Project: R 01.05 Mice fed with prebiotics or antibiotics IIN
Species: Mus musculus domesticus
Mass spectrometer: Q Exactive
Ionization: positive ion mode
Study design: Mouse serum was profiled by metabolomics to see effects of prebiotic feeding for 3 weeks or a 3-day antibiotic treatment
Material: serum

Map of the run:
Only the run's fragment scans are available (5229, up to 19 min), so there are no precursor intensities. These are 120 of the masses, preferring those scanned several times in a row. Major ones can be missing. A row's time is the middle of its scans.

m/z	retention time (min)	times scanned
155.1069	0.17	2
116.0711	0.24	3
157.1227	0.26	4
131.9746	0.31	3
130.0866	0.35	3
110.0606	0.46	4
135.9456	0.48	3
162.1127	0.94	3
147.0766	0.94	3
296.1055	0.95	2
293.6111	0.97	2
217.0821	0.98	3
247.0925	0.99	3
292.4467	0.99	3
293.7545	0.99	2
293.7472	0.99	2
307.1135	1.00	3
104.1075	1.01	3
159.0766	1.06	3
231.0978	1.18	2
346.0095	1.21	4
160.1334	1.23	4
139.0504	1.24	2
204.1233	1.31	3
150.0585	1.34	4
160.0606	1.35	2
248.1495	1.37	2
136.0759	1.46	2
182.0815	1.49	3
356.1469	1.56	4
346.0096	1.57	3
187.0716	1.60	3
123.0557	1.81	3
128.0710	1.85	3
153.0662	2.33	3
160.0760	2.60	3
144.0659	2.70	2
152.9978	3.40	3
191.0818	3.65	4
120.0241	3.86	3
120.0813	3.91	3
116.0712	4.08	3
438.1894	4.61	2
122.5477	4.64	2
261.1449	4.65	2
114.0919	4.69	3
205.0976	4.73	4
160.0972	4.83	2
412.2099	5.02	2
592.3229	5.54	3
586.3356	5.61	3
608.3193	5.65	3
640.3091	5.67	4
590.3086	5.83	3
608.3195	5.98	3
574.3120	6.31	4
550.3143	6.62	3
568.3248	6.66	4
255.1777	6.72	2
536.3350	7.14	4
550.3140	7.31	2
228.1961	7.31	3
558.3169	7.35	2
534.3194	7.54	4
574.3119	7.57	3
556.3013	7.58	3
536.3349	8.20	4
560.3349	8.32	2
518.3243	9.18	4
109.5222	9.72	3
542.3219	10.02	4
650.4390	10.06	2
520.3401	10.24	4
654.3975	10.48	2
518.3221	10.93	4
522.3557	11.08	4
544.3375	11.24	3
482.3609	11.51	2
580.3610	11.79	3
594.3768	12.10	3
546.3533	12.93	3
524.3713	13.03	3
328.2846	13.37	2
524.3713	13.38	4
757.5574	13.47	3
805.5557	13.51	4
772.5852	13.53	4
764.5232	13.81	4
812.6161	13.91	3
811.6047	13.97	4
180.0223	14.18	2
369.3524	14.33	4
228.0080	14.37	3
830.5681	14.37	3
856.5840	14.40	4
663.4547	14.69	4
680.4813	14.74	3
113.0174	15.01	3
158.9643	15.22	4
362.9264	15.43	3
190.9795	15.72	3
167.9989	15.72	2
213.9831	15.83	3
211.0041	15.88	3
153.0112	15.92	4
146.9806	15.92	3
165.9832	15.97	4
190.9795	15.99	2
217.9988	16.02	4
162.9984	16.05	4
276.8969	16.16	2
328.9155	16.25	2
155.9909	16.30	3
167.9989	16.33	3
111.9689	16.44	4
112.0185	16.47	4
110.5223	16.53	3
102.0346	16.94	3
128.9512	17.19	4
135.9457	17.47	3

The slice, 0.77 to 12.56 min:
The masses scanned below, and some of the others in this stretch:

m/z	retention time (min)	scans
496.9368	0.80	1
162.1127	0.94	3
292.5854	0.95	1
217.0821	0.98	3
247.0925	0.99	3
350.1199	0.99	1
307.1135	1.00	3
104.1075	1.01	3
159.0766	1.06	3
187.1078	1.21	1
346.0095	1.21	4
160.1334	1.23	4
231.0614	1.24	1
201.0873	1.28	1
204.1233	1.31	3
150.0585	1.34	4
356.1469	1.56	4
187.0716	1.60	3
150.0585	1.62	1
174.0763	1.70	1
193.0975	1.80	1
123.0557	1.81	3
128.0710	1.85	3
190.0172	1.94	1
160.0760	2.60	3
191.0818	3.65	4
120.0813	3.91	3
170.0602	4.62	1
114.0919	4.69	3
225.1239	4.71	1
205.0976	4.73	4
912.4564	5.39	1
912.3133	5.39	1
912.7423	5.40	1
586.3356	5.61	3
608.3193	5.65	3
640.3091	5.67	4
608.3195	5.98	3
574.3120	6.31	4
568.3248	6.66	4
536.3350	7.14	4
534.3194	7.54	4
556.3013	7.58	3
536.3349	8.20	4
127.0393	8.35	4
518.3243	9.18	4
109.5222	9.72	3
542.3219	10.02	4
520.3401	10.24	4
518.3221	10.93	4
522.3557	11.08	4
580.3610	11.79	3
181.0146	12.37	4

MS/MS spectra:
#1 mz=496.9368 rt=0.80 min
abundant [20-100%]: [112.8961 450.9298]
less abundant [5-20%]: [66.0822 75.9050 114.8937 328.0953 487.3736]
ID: Reads as inorganic or metal-containing ion. Confidence 0.65.

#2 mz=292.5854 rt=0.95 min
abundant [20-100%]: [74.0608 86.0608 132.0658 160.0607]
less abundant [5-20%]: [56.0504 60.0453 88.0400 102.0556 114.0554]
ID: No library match. Formula: undetermined. By mass alone: 88.0400 C3H6NO2+, 86.0608 C4H8NO+, 74.0608 C3H8NO+, 60.0453 C2H6NO+, 56.0504 C3H6N+.

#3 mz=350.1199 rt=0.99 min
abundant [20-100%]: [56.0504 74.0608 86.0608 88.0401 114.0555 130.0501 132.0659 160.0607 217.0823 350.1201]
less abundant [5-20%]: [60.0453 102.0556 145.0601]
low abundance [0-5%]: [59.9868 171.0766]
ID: Ion C12H20N3O9+, likely [M+H]+ of C12H19N3O9; structure open. Confidence 1.00. Class: Carboxylic acids and derivatives.
Structure candidates for C12H19N3O9 [M+H]+, most likely first: O=C(O)CNC(=O)CN(CCN(CC(=O)O)CC(=O)O)CC(=O)O (in silico) (22%); other (78%)
Peak assignments: m/z 56.0504 C3H6N+; m/z 60.0453 C2H6NO+; m/z 74.0608 C3H8NO+; m/z 86.0608 C4H8NO+; m/z 88.0401 C3H6NO2+; m/z 102.0556 C4H8NO2+; m/z 114.0555 C5H8NO2+; m/z 130.0501 C5H8NO3+; m/z 132.0659 C5H10NO3+; m/z 160.0607 C6H10NO4+; m/z 171.0766 C7H11N2O3+; m/z 217.0823 C8H13N2O5+; m/z 350.1201 C12H20N3O9+ precursor

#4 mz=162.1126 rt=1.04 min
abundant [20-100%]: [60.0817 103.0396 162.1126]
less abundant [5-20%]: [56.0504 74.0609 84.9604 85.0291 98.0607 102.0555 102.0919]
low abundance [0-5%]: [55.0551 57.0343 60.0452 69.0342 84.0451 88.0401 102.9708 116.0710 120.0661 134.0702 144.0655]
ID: Ion formula C7H16NO3+; adduct and structure open. This scan alone may not settle the call. Confidence 0.98.
Peak assignments: m/z 55.0551 C4H7+; m/z 56.0504 C3H6N+; m/z 57.0343 C3H5O+; m/z 60.0452 C2H6NO+; m/z 60.0817 C3H10N+; m/z 69.0342 C4H5O+; m/z 74.0609 C3H8NO+ (C4H8O2 lost); m/z 84.0451 C4H6NO+; m/z 85.0291 C4H5O2+; m/z 88.0401 C3H6NO2+ (C4H10O lost); m/z 98.0607 C5H8NO+; m/z 102.0555 C4H8NO2+ (C3H8O lost); m/z 102.0919 C5H12NO+ (C2H4O2 lost); m/z 103.0396 C4H7O3+ (C3H9N lost); m/z 116.0710 C5H10NO2+ (C2H6O lost); m/z 120.0661 C4H10NO3+ (C3H6 lost); m/z 162.1126 C7H16NO3+ precursor

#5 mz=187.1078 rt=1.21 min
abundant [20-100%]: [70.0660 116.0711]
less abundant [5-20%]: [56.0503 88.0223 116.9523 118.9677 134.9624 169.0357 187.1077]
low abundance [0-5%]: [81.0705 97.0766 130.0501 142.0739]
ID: Ion C8H15N2O3+, likely [M+H]+ of C8H14N2O3; structure open. Confidence 0.97. Class: Carboxylic acids and derivatives.
Structure candidates for C8H14N2O3 [M+H]+, most likely first: Alanyl-proline, CC(N)C(=O)N1CCCC1C(=O)O (47%); 1-[2-(methylamino)acetyl]pyrrolidine-2-carboxylic acid, CNCC(=O)N1CCCC1C(=O)O (8%); other (45%)
Peak assignments: m/z 56.0503 C3H6N+; m/z 70.0660 C4H8N+; m/z 81.0705 C6H9+; m/z 97.0766 C5H9N2+ (C3H6O3 lost); m/z 116.0711 C5H10NO2+ (C3H5NO lost); m/z 130.0501 C5H8NO3+ (C3H7N lost); m/z 187.1077 C8H15N2O3+ precursor

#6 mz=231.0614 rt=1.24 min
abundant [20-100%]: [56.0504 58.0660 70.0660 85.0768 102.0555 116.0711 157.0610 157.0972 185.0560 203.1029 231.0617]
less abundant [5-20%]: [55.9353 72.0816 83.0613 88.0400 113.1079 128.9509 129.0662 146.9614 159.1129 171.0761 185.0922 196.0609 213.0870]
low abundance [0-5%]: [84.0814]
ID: Formula C8H10N2O6 ([M+H]+), rings plus double bonds: 5. No structure assigned.
Peak assignments: m/z 56.0504 C3H6N+; m/z 58.0660 C3H8N+; m/z 70.0660 C4H8N+; m/z 83.0613 C4H7N2+; m/z 84.0814 C5H10N+; m/z 85.0768 C4H9N2+; m/z 88.0400 C3H6NO2+; m/z 102.0555 C4H8NO2+; m/z 116.0711 C5H10NO2+; m/z 129.0662 C5H9N2O2+; m/z 157.0610 C6H9N2O3+ (C2H2O3 lost); m/z 185.0560 C7H9N2O4+ (CH2O2 lost); m/z 231.0617 C8H11N2O6+ precursor

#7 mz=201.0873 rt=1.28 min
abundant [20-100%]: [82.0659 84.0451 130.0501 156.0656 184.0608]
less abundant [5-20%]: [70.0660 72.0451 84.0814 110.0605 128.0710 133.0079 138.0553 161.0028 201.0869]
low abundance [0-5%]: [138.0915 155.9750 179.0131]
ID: Ion formula C8H13N2O4+; adduct and structure open. Confidence 0.99. Class: Carboxylic acids and derivatives.
Peak assignments: m/z 70.0660 C4H8N+; m/z 72.0451 C3H6NO+; m/z 82.0659 C5H8N+; m/z 84.0451 C4H6NO+; m/z 84.0814 C5H10N+; m/z 110.0605 C6H8NO+ (C2H5NO3 lost); m/z 128.0710 C6H10NO2+ (C2H3NO2 lost); m/z 130.0501 C5H8NO3+ (C3H5NO lost); m/z 138.0553 C7H8NO2+ (CH5NO2 lost); m/z 156.0656 C7H10NO3+ (CH3NO lost); m/z 184.0608 C8H10NO4+ (NH3 lost); m/z 201.0869 C8H13N2O4+ precursor

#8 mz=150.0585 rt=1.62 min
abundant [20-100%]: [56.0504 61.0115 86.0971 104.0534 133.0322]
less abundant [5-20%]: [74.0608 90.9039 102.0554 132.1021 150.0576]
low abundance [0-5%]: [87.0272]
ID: Likely Methionine, CSCCC(N)C(=O)O (C5H11NO2S, [M+H]+). Confidence 0.88. Class: Carboxylic acids and derivatives.
Structure candidates for C5H11NO2S [M+H]+, most likely first: Methionine, CSCCC(N)C(=O)O (88%); other (12%)
Peak assignments: m/z 56.0504 C3H6N+ (C2H6O2S lost); m/z 61.0115 C2H5S+ (C3H7NO2 lost); m/z 74.0608 C3H8NO+ (C2H4OS lost); m/z 86.0971 C5H12N+ (O2S lost); m/z 87.0272 C4H7S+ (CH5NO2 lost); m/z 102.0554 C4H8NO2+ (CH4S lost); m/z 104.0534 C4H10NS+ (CH2O2 lost); m/z 133.0322 C5H9O2S+ (NH3 lost); m/z 150.0576 C5H12NO2S+ precursor

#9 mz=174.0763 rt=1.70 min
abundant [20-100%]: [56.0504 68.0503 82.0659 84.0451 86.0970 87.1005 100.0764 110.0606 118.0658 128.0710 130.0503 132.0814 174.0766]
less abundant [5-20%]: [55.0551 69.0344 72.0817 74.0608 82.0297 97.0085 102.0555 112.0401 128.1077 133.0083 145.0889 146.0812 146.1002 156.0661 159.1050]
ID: Ion formula C7H12NO4+; adduct and structure open. Confidence 0.99.
Peak assignments: m/z 55.0551 C4H7+; m/z 56.0504 C3H6N+; m/z 68.0503 C4H6N+; m/z 69.0344 C4H5O+; m/z 72.0817 C4H10N+; m/z 74.0608 C3H8NO+; m/z 82.0297 C4H4NO+ (C3H8O3 lost); m/z 82.0659 C5H8N+ (C2H4O4 lost); m/z 84.0451 C4H6NO+ (C3H6O3 lost); m/z 86.0970 C5H12N+ (C2O4 lost); m/z 100.0764 C5H10NO+ (C2H2O3 lost); m/z 102.0555 C4H8NO2+ (C3H4O2 lost); m/z 110.0606 C6H8NO+ (CH2O2 + H2O lost); m/z 112.0401 C5H6NO2+ (C2H6O2 lost); m/z 128.0710 C6H10NO2+ (CH2O2 lost); m/z 130.0503 C5H8NO3+ (C2H4O lost); m/z 146.0812 C6H12NO3+ (CO lost); m/z 156.0661 C7H10NO3+ (H2O lost); m/z 174.0766 C7H12NO4+ precursor

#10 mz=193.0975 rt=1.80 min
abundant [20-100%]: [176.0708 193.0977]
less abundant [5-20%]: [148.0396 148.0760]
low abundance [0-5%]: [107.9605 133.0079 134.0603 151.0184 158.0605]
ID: Best ion formula, uncertain: C10H13N2O2+. Confidence 0.68.
Structure candidates for C10H12N2O2 [M+H]+, most likely first: 3-(2-aminoethyl)-5-hydroxy-1,3-dihydroindol-2-one, NCCC1C(=O)Nc2ccc(O)cc21 (33%); other (67%)
Peak assignments: m/z 134.0603 C8H8NO+ (C2H5NO lost); m/z 148.0396 C8H6NO2+ (C2H7N lost); m/z 148.0760 C9H10NO+ (CH3NO lost); m/z 158.0605 C10H8NO+ (H2O + NH3 lost); m/z 176.0708 C10H10NO2+ (NH3 lost); m/z 193.0977 C10H13N2O2+ precursor

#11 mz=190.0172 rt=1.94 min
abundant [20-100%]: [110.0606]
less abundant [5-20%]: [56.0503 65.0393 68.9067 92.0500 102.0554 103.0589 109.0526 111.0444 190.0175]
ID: Ion C6H8NO4S+, likely [M+H]+ of C6H7NO4S; structure open. Confidence 0.99. Class: Organic sulfuric acids and derivatives.
Structure candidates for C6H7NO4S [M+H]+, most likely first: 2-Aminophenyl sulfate, Nc1ccccc1OS(=O)(=O)O (10%); 4-aminophenyl hydrogen sulfate, Nc1ccc(OS(=O)(=O)O)cc1 (6%); other (84%)
Peak assignments: m/z 56.0503 C3H6N+; m/z 65.0393 C5H5+; m/z 92.0500 C6H6N+ (H2O4S lost); m/z 102.0554 C4H8NO2+ (C2O2S lost); m/z 109.0526 C6H7NO+•; m/z 110.0606 C6H8NO+ (SO3 lost); m/z 111.0444 C6H7O2+ (HNO2S lost); m/z 190.0175 C6H8NO4S+ precursor

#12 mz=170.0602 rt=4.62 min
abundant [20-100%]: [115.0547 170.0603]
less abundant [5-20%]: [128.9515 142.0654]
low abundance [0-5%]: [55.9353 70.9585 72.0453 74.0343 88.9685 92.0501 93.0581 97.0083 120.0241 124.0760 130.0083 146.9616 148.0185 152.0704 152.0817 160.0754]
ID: Ion formula C11H8NO+; adduct and structure open. Possibly formed in the source. Confidence 1.00.
Peak assignments: m/z 115.0547 C9H7+ (C2HNO lost); m/z 142.0654 C10H8N+ (CO lost); m/z 170.0603 C11H8NO+ precursor

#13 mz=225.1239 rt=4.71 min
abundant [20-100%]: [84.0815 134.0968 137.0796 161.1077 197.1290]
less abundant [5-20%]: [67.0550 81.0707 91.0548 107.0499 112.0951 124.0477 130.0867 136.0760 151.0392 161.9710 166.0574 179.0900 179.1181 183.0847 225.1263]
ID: Ion C11H17N2O3+, likely [M+H]+ of C11H16N2O3; structure open. Confidence 0.85. Class: Carboxylic acids and derivatives.
Structure candidates for C11H16N2O3 [M+H]+, most likely first: 2-amino-6-(2-formylpyrrol-1-yl)hexanoic acid, NC(CCCCn1cccc1C=O)C(=O)O (52%); other (48%)
Peak assignments: m/z 67.0550 C5H7+; m/z 81.0707 C6H9+; m/z 84.0815 C5H10N+; m/z 91.0548 C7H7+; m/z 107.0499 C7H7O+; m/z 130.0867 C6H12NO2+ (C5H5NO lost); m/z 134.0968 C9H12N+ (C2H5NO3 lost); m/z 136.0760 C8H10NO+ (C3H7NO2 lost); m/z 151.0392 C8H7O3+ (C3H10N2 lost); m/z 161.1077 C10H13N2+ (CH2O2 + H2O lost); m/z 179.1181 C10H15N2O+ (CH2O2 lost); m/z 197.1290 C10H17N2O2+ (CO lost); m/z 225.1263 C11H17N2O3+ precursor

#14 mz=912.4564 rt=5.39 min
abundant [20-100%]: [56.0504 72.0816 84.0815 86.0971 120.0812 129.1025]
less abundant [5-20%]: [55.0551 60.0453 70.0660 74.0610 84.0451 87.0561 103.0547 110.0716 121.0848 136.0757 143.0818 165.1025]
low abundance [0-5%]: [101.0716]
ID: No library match. Formula: undetermined. By mass alone: 143.0818 C6H11N2O2+, 120.0812 C8H10N+, 110.0716 C5H8N3+, 103.0547 C8H7+, 87.0561 C3H7N2O+, 86.0971 C5H12N+, 84.0815 C5H10N+, 84.0451 C4H6NO+, 74.0610 C3H8NO+, 72.0816 C4H10N+, 70.0660 C4H8N+, 60.0453 C2H6NO+, 56.0504 C3H6N+, 55.0551 C4H7+. Commonly read as 120.0812 (phenylalanine immonium), 86.0971 (leucine or isoleucine immonium), 84.0815 (lysine or pipecolate immonium), though other structures fit.

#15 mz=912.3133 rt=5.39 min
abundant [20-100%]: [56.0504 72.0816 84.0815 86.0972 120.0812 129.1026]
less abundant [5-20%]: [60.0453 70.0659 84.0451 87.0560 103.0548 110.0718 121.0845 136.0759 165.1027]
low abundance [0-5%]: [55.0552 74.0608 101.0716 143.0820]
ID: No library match. Formula: undetermined. By mass alone: 120.0812 C8H10N+, 110.0718 C5H8N3+, 103.0548 C8H7+, 87.0560 C3H7N2O+, 86.0972 C5H12N+, 84.0815 C5H10N+, 84.0451 C4H6NO+, 72.0816 C4H10N+, 70.0659 C4H8N+, 60.0453 C2H6NO+, 56.0504 C3H6N+. Commonly read as 120.0812 (phenylalanine immonium), 86.0972 (leucine or isoleucine immonium), 84.0815 (lysine or pipecolate immonium), though other structures fit.

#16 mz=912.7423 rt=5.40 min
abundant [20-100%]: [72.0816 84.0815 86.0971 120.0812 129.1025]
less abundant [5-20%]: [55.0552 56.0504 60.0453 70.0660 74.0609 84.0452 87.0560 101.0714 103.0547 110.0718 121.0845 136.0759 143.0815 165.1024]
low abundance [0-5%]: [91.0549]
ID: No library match. Formula: undetermined. By mass alone: 120.0812 C8H10N+, 110.0718 C5H8N3+, 103.0547 C8H7+, 101.0714 C4H9N2O+, 87.0560 C3H7N2O+, 86.0971 C5H12N+, 84.0815 C5H10N+, 84.0452 C4H6NO+, 74.0609 C3H8NO+, 72.0816 C4H10N+, 70.0660 C4H8N+, 60.0453 C2H6NO+, 56.0504 C3H6N+, 55.0552 C4H7+. Commonly read as 120.0812 (phenylalanine immonium), 86.0971 (leucine or isoleucine immonium), 84.0815 (lysine or pipecolate immonium), though other structures fit.

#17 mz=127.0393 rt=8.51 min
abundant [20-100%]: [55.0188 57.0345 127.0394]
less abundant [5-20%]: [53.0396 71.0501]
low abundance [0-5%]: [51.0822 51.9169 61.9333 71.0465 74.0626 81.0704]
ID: Best ion formula, uncertain: C6H7O3+. Confidence 0.58.
Peak assignments: m/z 53.0396 C4H5+ (C2H2O3 lost); m/z 55.0188 C3H3O+ (C3H4O2 lost); m/z 57.0345 C3H5O+ (C3H2O2 lost); m/z 71.0501 C4H7O+ (C2O2 lost); m/z 127.0394 C6H7O3+ precursor

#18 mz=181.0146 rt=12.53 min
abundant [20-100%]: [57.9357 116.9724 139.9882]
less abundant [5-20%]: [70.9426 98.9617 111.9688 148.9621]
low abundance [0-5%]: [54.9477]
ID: Reads as inorganic or metal-containing ion. Confidence 0.80.

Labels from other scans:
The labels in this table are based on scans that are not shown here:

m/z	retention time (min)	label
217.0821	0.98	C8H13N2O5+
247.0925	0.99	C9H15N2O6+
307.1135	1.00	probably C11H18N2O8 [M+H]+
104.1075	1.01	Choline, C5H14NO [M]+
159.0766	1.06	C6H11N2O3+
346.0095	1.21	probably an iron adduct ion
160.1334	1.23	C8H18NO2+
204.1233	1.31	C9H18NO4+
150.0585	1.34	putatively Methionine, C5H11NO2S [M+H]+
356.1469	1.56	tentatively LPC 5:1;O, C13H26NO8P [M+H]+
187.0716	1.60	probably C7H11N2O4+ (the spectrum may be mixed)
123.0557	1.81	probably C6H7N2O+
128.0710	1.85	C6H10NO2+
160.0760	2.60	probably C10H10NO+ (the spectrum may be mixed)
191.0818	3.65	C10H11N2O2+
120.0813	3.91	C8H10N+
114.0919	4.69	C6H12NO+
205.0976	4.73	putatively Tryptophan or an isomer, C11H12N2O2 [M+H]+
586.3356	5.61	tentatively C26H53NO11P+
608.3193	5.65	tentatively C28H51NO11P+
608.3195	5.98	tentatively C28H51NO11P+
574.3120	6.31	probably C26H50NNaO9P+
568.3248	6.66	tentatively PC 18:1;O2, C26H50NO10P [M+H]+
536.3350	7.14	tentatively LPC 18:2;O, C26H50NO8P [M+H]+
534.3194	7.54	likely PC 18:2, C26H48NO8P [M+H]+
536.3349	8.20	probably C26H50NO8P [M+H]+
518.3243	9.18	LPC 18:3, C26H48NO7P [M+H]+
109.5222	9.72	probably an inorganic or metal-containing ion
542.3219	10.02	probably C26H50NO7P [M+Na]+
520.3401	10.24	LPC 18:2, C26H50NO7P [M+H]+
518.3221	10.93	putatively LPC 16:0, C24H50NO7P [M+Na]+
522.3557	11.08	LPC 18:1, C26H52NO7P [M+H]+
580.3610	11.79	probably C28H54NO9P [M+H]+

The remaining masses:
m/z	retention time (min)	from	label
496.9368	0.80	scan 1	probably an inorganic or metal-containing ion
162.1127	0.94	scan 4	probably C7H16NO3+
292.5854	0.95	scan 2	no label
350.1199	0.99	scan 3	probably C12H19N3O9 [M+H]+
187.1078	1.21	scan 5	probably C8H14N2O3 [M+H]+
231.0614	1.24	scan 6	probably C8H10N2O6 [M+H]+
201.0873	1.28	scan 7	C8H13N2O4+
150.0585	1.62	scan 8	likely Methionine, C5H11NO2S [M+H]+
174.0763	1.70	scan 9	C7H12NO4+
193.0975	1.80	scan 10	tentatively C10H13N2O2+
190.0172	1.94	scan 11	probably C6H7NO4S [M+H]+
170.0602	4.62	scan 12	C11H8NO+
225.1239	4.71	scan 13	probably C11H16N2O3 [M+H]+
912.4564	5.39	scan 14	no label
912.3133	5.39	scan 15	no label
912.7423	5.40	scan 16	no label
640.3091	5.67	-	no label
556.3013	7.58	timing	probably [M+Na]+ of the molecule that gives 534.3194 (likely PC 18:2)
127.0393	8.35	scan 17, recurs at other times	tentatively C6H7O3+ (perhaps background, or a peak's tail)
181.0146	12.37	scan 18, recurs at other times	probably an inorganic or metal-containing ion (perhaps background, or a peak's tail)

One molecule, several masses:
- At 7.54 min, 2 masses probably come from one molecule, likely PC 18:2 (C26H48NO8P): 534.3194 [M+H]+ and 556.3013 [M+Na]+.